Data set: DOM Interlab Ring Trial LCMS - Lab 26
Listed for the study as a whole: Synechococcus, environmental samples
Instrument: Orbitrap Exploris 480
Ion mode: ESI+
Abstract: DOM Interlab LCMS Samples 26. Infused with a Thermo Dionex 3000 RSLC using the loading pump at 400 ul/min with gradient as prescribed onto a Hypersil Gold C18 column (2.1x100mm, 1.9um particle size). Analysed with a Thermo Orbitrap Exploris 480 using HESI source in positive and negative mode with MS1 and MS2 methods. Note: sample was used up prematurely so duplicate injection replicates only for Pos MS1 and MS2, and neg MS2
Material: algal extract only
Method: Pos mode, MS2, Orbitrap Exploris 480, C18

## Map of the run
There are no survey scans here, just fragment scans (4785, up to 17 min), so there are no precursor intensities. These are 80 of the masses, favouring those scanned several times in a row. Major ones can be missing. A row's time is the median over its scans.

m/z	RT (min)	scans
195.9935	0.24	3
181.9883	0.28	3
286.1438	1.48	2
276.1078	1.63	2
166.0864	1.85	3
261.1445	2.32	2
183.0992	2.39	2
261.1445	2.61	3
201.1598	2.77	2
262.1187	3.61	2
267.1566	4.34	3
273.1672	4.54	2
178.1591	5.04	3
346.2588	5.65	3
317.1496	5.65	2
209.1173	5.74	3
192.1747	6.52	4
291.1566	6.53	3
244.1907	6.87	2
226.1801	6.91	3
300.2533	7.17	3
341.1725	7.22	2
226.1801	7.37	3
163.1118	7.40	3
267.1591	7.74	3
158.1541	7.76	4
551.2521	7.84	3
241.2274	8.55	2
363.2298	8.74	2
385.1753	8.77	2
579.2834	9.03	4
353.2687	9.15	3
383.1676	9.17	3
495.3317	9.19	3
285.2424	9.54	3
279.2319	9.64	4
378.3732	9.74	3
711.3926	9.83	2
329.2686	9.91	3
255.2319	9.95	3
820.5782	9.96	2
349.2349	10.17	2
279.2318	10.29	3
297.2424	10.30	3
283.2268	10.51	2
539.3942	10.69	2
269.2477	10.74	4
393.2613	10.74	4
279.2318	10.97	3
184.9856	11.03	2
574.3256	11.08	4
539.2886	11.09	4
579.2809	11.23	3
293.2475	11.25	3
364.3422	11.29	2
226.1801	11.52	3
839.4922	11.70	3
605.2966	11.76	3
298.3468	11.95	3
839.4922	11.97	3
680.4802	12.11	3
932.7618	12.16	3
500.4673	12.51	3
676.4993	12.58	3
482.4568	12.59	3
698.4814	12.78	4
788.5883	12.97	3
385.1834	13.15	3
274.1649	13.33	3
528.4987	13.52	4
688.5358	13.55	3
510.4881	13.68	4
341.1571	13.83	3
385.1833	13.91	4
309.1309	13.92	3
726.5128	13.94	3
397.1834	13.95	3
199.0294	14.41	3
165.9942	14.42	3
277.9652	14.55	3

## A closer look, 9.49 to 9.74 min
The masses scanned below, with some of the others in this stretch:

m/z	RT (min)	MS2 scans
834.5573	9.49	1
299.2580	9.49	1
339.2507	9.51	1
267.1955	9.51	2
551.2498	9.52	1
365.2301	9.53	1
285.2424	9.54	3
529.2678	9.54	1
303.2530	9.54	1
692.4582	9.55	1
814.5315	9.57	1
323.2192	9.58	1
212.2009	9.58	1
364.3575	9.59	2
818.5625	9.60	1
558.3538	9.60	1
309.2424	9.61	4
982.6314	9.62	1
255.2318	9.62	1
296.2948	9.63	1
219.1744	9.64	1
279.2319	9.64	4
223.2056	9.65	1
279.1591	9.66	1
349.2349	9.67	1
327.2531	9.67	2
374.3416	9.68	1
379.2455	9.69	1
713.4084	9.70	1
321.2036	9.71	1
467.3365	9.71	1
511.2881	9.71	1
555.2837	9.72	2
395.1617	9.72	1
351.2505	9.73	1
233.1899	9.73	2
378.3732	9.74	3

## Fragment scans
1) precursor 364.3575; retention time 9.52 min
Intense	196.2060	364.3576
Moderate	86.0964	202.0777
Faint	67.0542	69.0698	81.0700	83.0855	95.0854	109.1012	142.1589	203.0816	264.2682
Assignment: Tentative composition C24H46NO+.
Annotated peaks: 86.0964 C5H12N+ | 196.2060 C13H26N+ | 364.3576 C24H46NO+ (precursor)

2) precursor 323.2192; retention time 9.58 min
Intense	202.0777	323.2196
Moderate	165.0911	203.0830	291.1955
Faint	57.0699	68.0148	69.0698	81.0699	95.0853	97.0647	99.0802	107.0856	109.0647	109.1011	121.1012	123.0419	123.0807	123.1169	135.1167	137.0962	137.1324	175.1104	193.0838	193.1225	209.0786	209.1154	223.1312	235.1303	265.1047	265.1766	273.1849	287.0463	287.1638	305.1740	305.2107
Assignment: Ion formula C17H32NaO4+; adduct and structure open. Another ion of the same compound would help confirm this.

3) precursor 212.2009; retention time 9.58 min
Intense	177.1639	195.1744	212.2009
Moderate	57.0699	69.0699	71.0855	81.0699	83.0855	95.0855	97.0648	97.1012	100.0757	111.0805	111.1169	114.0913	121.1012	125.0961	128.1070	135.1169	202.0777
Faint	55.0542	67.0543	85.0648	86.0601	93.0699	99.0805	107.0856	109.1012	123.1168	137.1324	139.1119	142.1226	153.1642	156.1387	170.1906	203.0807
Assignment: Ion formula C13H26NO+; adduct and structure open.
Annotated peaks: 55.0542 C4H7+ | 57.0699 C4H9+ | 67.0543 C5H7+ | 69.0699 C5H9+ | 71.0855 C5H11+ | 81.0699 C6H9+ | 83.0855 C6H11+ | 85.0648 C5H9O+ | 86.0601 C4H8NO+ | 93.0699 C7H9+ | 95.0855 C7H11+ | 97.0648 C6H9O+ | 97.1012 C7H13+ | 99.0805 C6H11O+ | 100.0757 C5H10NO+ | 107.0856 C8H11+ | 109.1012 C8H13+ | 111.0805 C7H11O+ | 111.1169 C8H15+ | 114.0913 C6H12NO+ (loss of C7H14) | 123.1168 C9H15+ (loss of C4H11NO) | 125.0961 C8H13O+ (loss of C5H13N) | 128.1070 C7H14NO+ (loss of C6H12) | 135.1169 C10H15+ | 137.1324 C10H17+ (loss of C3H9NO) | 139.1119 C9H15O+ (loss of C4H11N) | 142.1226 C8H16NO+ (loss of C5H10) | 153.1642 C11H21+ (loss of C2H5NO) | 156.1387 C9H18NO+ (loss of C4H8) | 170.1906 C11H24N+ (loss of C2H2O) | 177.1639 C13H21+ (loss of H2O + NH3) | 195.1744 C13H23O+ (loss of NH3) | 212.2009 C13H26NO+ (precursor)

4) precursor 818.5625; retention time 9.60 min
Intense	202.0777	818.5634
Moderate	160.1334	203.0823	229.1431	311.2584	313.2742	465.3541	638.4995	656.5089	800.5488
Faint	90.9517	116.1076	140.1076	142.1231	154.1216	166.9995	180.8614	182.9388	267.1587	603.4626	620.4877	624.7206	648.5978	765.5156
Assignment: Neutral losses: C6H10O5 to 656.5089, C6H12O6 to 638.4995. Low-mass fragments fit 160.1334 C8H18NO2+.

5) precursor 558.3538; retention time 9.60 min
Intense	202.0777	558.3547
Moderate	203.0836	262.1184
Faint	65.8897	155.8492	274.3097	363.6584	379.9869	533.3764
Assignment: Candidate ion formulas, none certain: C27H54NNaO7P+, score 0.48.

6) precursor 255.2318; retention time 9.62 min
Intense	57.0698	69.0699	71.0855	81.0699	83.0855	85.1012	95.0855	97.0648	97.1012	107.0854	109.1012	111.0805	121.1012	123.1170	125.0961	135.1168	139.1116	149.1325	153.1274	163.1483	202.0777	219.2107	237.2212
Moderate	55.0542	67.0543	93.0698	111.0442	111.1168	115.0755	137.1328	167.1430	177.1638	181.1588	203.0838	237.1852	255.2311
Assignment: Ion formula C16H31O2+; adduct and structure open. Likely class: Fatty Acyls.
Annotated peaks: 55.0542 C4H7+ | 57.0698 C4H9+ | 67.0543 C5H7+ | 69.0699 C5H9+ | 71.0855 C5H11+ | 81.0699 C6H9+ | 83.0855 C6H11+ | 85.1012 C6H13+ | 93.0698 C7H9+ | 95.0855 C7H11+ | 97.0648 C6H9O+ | 97.1012 C7H13+ | 107.0854 C8H11+ | 109.1012 C8H13+ | 111.0805 C7H11O+ | 111.1168 C8H15+ | 115.0755 C6H11O2+ | 121.1012 C9H13+ | 123.1170 C9H15+ | 125.0961 C8H13O+ | 135.1168 C10H15+ | 137.1328 C10H17+ | 139.1116 C9H15O+ | 153.1274 C10H17O+ | 167.1430 C11H19O+ (loss of C5H12O) | 177.1638 C13H21+ | 181.1588 C12H21O+ (loss of C4H10O) | 219.2107 C16H27+ (loss of 2 H2O) | 237.2212 C16H29O+ (loss of H2O) | 255.2311 C16H31O2+ (precursor)

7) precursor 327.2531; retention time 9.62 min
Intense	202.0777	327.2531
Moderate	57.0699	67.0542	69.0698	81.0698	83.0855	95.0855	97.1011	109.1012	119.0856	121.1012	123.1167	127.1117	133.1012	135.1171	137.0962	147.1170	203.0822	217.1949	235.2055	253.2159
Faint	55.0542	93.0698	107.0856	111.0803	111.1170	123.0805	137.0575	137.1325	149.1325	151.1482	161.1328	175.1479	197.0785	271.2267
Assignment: Ion formula C19H35O4+; adduct and structure open.
Annotated peaks: 55.0542 C4H7+ | 57.0699 C4H9+ | 67.0542 C5H7+ | 69.0698 C5H9+ | 81.0698 C6H9+ | 83.0855 C6H11+ | 93.0698 C7H9+ | 95.0855 C7H11+ | 97.1011 C7H13+ | 107.0856 C8H11+ | 109.1012 C8H13+ | 111.0803 C7H11O+ | 111.1170 C8H15+ | 119.0856 C9H11+ | 121.1012 C9H13+ | 123.0805 C8H11O+ | 123.1167 C9H15+ | 127.1117 C8H15O+ | 133.1012 C10H13+ | 135.1171 C10H15+ | 137.0962 C9H13O+ | 137.1325 C10H17+ | 147.1170 C11H15+ | 149.1325 C11H17+ | 151.1482 C11H19+ | 161.1328 C12H17+ | 175.1479 C13H19+ | 217.1949 C16H25+ | 235.2055 C16H27O+ (loss of C3H8O3) | 253.2159 C16H29O2+ (loss of C3H6O2) | 271.2267 C16H31O3+ (loss of C3H4O) | 327.2531 C19H35O4+ (precursor)

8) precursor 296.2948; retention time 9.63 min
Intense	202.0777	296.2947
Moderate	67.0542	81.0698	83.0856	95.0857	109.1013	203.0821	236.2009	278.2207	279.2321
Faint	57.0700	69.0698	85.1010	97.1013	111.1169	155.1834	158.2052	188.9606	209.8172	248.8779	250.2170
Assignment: Tentative composition C19H38NO+. This spectrum alone may not be enough to confirm it. Some main peaks are unassigned, so the spectrum may be mixed.

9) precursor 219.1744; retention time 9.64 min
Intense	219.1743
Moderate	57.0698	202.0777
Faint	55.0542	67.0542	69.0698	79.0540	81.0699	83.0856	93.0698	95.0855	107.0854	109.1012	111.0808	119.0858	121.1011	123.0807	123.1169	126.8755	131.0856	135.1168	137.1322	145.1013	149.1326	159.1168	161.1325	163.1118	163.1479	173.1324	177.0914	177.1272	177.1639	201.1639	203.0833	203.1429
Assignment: Ion formula C15H23O+; adduct and structure open.
Annotated peaks: 57.0698 C4H9+ | 67.0542 C5H7+ | 69.0698 C5H9+ | 79.0540 C6H7+ | 81.0699 C6H9+ | 83.0856 C6H11+ | 93.0698 C7H9+ | 95.0855 C7H11+ | 107.0854 C8H11+ | 109.1012 C8H13+ | 111.0808 C7H11O+ | 119.0858 C9H11+ | 121.1011 C9H13+ (loss of C6H10O) | 123.0807 C8H11O+ (loss of C7H12) | 123.1169 C9H15+ (loss of C6H8O) | 131.0856 C10H11+ (loss of C5H12O) | 135.1168 C10H15+ (loss of C5H8O) | 137.1322 C10H17+ (loss of C5H6O) | 145.1013 C11H13+ (loss of C4H10O) | 149.1326 C11H17+ (loss of C4H6O) | 159.1168 C12H15+ (loss of C3H8O) | 161.1325 C12H17+ (loss of C3H6O) | 163.1118 C11H15O+ (loss of C4H8) | 163.1479 C12H19+ (loss of C3H4O) | 173.1324 C13H17+ (loss of C2H6O) | 177.1272 C12H17O+ (loss of C3H6) | 177.1639 C13H21+ (loss of C2H2O) | 201.1639 C15H21+ (loss of H2O) | 203.1429 C14H19O+ (loss of CH4) | 219.1743 C15H23O+ (precursor)

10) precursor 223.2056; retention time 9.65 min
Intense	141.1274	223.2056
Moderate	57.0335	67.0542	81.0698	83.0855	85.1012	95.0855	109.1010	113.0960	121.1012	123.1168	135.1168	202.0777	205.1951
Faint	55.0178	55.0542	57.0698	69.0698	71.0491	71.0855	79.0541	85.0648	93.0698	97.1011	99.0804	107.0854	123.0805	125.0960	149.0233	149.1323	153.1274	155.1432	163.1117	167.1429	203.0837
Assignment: Ion formula C15H27O+; adduct and structure open.
Annotated peaks: 57.0335 C3H5O+ | 67.0542 C5H7+ | 69.0698 C5H9+ | 81.0698 C6H9+ | 83.0855 C6H11+ | 85.1012 C6H13+ | 95.0855 C7H11+ | 109.1010 C8H13+ | 113.0960 C7H13O+ | 121.1012 C9H13+ | 123.1168 C9H15+ | 125.0960 C8H13O+ (loss of C7H14) | 135.1168 C10H15+ (loss of C5H12O) | 141.1274 C9H17O+ (loss of C6H10) | 205.1951 C15H25+ (loss of H2O) | 223.2056 C15H27O+ (precursor)

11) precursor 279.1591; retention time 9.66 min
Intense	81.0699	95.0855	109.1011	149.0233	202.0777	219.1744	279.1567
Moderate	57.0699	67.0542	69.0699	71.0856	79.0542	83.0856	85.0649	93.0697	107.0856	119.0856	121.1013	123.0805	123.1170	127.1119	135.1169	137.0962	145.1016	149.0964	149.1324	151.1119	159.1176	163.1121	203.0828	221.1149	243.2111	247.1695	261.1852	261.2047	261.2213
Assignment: Ion formula C16H23O4+; adduct and structure open.
Annotated peaks: 57.0699 C4H9+ | 67.0542 C5H7+ | 69.0699 C5H9+ | 71.0856 C5H11+ | 79.0542 C6H7+ | 81.0699 C6H9+ | 83.0856 C6H11+ | 85.0649 C5H9O+ | 93.0697 C7H9+ | 95.0855 C7H11+ | 107.0856 C8H11+ | 109.1011 C8H13+ | 119.0856 C9H11+ | 121.1013 C9H13+ | 123.0805 C8H11O+ | 123.1170 C9H15+ | 127.1119 C8H15O+ | 135.1169 C10H15+ | 137.0962 C9H13O+ | 145.1016 C11H13+ | 149.0233 C8H5O3+ | 149.0964 C10H13O+ | 149.1324 C11H17+ | 151.1119 C10H15O+ | 159.1176 C12H15+ | 163.1121 C11H15O+ | 279.1567 C16H23O4+ (precursor)

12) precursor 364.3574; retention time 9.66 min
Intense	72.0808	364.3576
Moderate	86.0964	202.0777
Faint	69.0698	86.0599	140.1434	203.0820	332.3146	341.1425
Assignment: Likely formula C24H45NO ([M+H]+, ion C24H46NO+).
Annotated peaks: 72.0808 C4H10N+ | 86.0964 C5H12N+ | 364.3576 C24H46NO+ (precursor)

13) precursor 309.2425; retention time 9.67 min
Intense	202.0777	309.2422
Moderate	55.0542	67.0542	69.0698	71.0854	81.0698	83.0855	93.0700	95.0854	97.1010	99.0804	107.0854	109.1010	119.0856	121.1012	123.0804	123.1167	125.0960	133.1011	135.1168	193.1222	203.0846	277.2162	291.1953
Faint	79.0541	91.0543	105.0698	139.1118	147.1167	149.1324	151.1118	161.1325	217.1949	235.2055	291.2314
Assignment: Ion formula C19H33O3+; adduct and structure open.
Annotated peaks: 55.0542 C4H7+ | 67.0542 C5H7+ | 69.0698 C5H9+ | 71.0854 C5H11+ | 79.0541 C6H7+ | 81.0698 C6H9+ | 83.0855 C6H11+ | 91.0543 C7H7+ | 93.0700 C7H9+ | 95.0854 C7H11+ | 97.1010 C7H13+ | 99.0804 C6H11O+ | 105.0698 C8H9+ | 107.0854 C8H11+ | 109.1010 C8H13+ | 119.0856 C9H11+ | 121.1012 C9H13+ | 123.0804 C8H11O+ | 123.1167 C9H15+ | 125.0960 C8H13O+ | 133.1011 C10H13+ | 135.1168 C10H15+ | 139.1118 C9H15O+ | 147.1167 C11H15+ | 149.1324 C11H17+ | 151.1118 C10H15O+ | 161.1325 C12H17+ | 193.1222 C12H17O2+ | 217.1949 C16H25+ (loss of C3H8O3) | 235.2055 C16H27O+ (loss of C3H6O2) | 277.2162 C18H29O2+ (loss of CH4O) | 291.2314 C19H31O2+ (loss of H2O) | 309.2422 C19H33O3+ (precursor)

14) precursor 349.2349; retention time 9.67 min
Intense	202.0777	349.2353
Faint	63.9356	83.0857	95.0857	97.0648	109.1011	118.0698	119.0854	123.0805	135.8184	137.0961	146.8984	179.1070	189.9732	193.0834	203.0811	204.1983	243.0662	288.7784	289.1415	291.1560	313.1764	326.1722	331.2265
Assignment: Ion formula C19H34NaO4+; adduct and structure open. Another ion of the same compound would help confirm this.

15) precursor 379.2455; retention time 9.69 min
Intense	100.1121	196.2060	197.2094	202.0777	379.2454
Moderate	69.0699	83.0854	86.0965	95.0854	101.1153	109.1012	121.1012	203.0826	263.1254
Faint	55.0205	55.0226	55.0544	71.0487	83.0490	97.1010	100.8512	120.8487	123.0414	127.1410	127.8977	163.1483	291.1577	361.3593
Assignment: Ion formula C20H36NaO5+; adduct and structure open. Another ion of the same compound would help confirm this.

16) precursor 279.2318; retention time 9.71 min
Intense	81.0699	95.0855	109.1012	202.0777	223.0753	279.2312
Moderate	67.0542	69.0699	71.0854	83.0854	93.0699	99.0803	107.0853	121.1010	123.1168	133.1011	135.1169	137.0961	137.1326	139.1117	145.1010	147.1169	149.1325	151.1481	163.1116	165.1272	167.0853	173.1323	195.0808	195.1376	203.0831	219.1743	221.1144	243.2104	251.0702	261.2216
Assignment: Ion formula C18H31O2+; adduct and structure open.
Annotated peaks: 67.0542 C5H7+ | 69.0699 C5H9+ | 71.0854 C5H11+ | 81.0699 C6H9+ | 83.0854 C6H11+ | 93.0699 C7H9+ | 95.0855 C7H11+ | 99.0803 C6H11O+ | 107.0853 C8H11+ | 109.1012 C8H13+ | 121.1010 C9H13+ | 123.1168 C9H15+ | 133.1011 C10H13+ | 135.1169 C10H15+ | 137.0961 C9H13O+ | 137.1326 C10H17+ | 139.1117 C9H15O+ | 145.1010 C11H13+ | 147.1169 C11H15+ | 149.1325 C11H17+ | 151.1481 C11H19+ | 163.1116 C11H15O+ | 165.1272 C11H17O+ | 195.1376 C12H19O2+ (loss of C6H12) | 219.1743 C15H23O+ (loss of C3H8O) | 243.2104 C18H27+ (loss of 2 H2O) | 261.2216 C18H29O+ (loss of H2O) | 279.2312 C18H31O2+ (precursor)

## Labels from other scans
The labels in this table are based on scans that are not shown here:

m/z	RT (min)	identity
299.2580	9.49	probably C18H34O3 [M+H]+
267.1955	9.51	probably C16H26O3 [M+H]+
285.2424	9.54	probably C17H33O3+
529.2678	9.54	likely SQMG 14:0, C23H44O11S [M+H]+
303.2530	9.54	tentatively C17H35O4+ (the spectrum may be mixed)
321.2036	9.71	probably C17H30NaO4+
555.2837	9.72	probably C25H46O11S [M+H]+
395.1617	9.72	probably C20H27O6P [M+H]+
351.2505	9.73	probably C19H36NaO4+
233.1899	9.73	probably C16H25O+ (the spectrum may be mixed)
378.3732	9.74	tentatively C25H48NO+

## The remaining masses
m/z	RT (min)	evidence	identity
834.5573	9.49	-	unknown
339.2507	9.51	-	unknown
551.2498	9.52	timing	probably [M+Na]+ of the molecule that gives 529.2678 (likely SQMG 14:0)
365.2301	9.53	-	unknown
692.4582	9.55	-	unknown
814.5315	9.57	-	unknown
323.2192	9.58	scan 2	probably C17H32NaO4+
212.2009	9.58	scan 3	C13H26NO+
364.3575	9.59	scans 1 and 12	probably C24H45NO [M+H]+
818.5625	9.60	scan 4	unknown
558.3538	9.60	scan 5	unknown
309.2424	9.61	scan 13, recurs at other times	C19H33O3+ (perhaps background, or a peak's tail)
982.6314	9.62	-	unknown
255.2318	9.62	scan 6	C16H31O2+
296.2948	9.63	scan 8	tentatively C19H38NO+ (the spectrum may be mixed)
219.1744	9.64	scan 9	C15H23O+
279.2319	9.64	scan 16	C18H31O2+
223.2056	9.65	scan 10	C15H27O+
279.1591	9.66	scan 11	C16H23O4+
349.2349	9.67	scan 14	probably C19H34NaO4+
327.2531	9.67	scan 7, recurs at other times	C19H35O4+ (perhaps background, or a peak's tail)
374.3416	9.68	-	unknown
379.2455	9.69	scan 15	probably C20H36NaO5+
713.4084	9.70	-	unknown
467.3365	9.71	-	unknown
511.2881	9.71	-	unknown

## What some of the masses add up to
- At 9.54 min, 2 masses probably come from one molecule, likely SQMG 14:0 (C23H44O11S): 529.2678 [M+H]+ and 551.2498 [M+Na]+.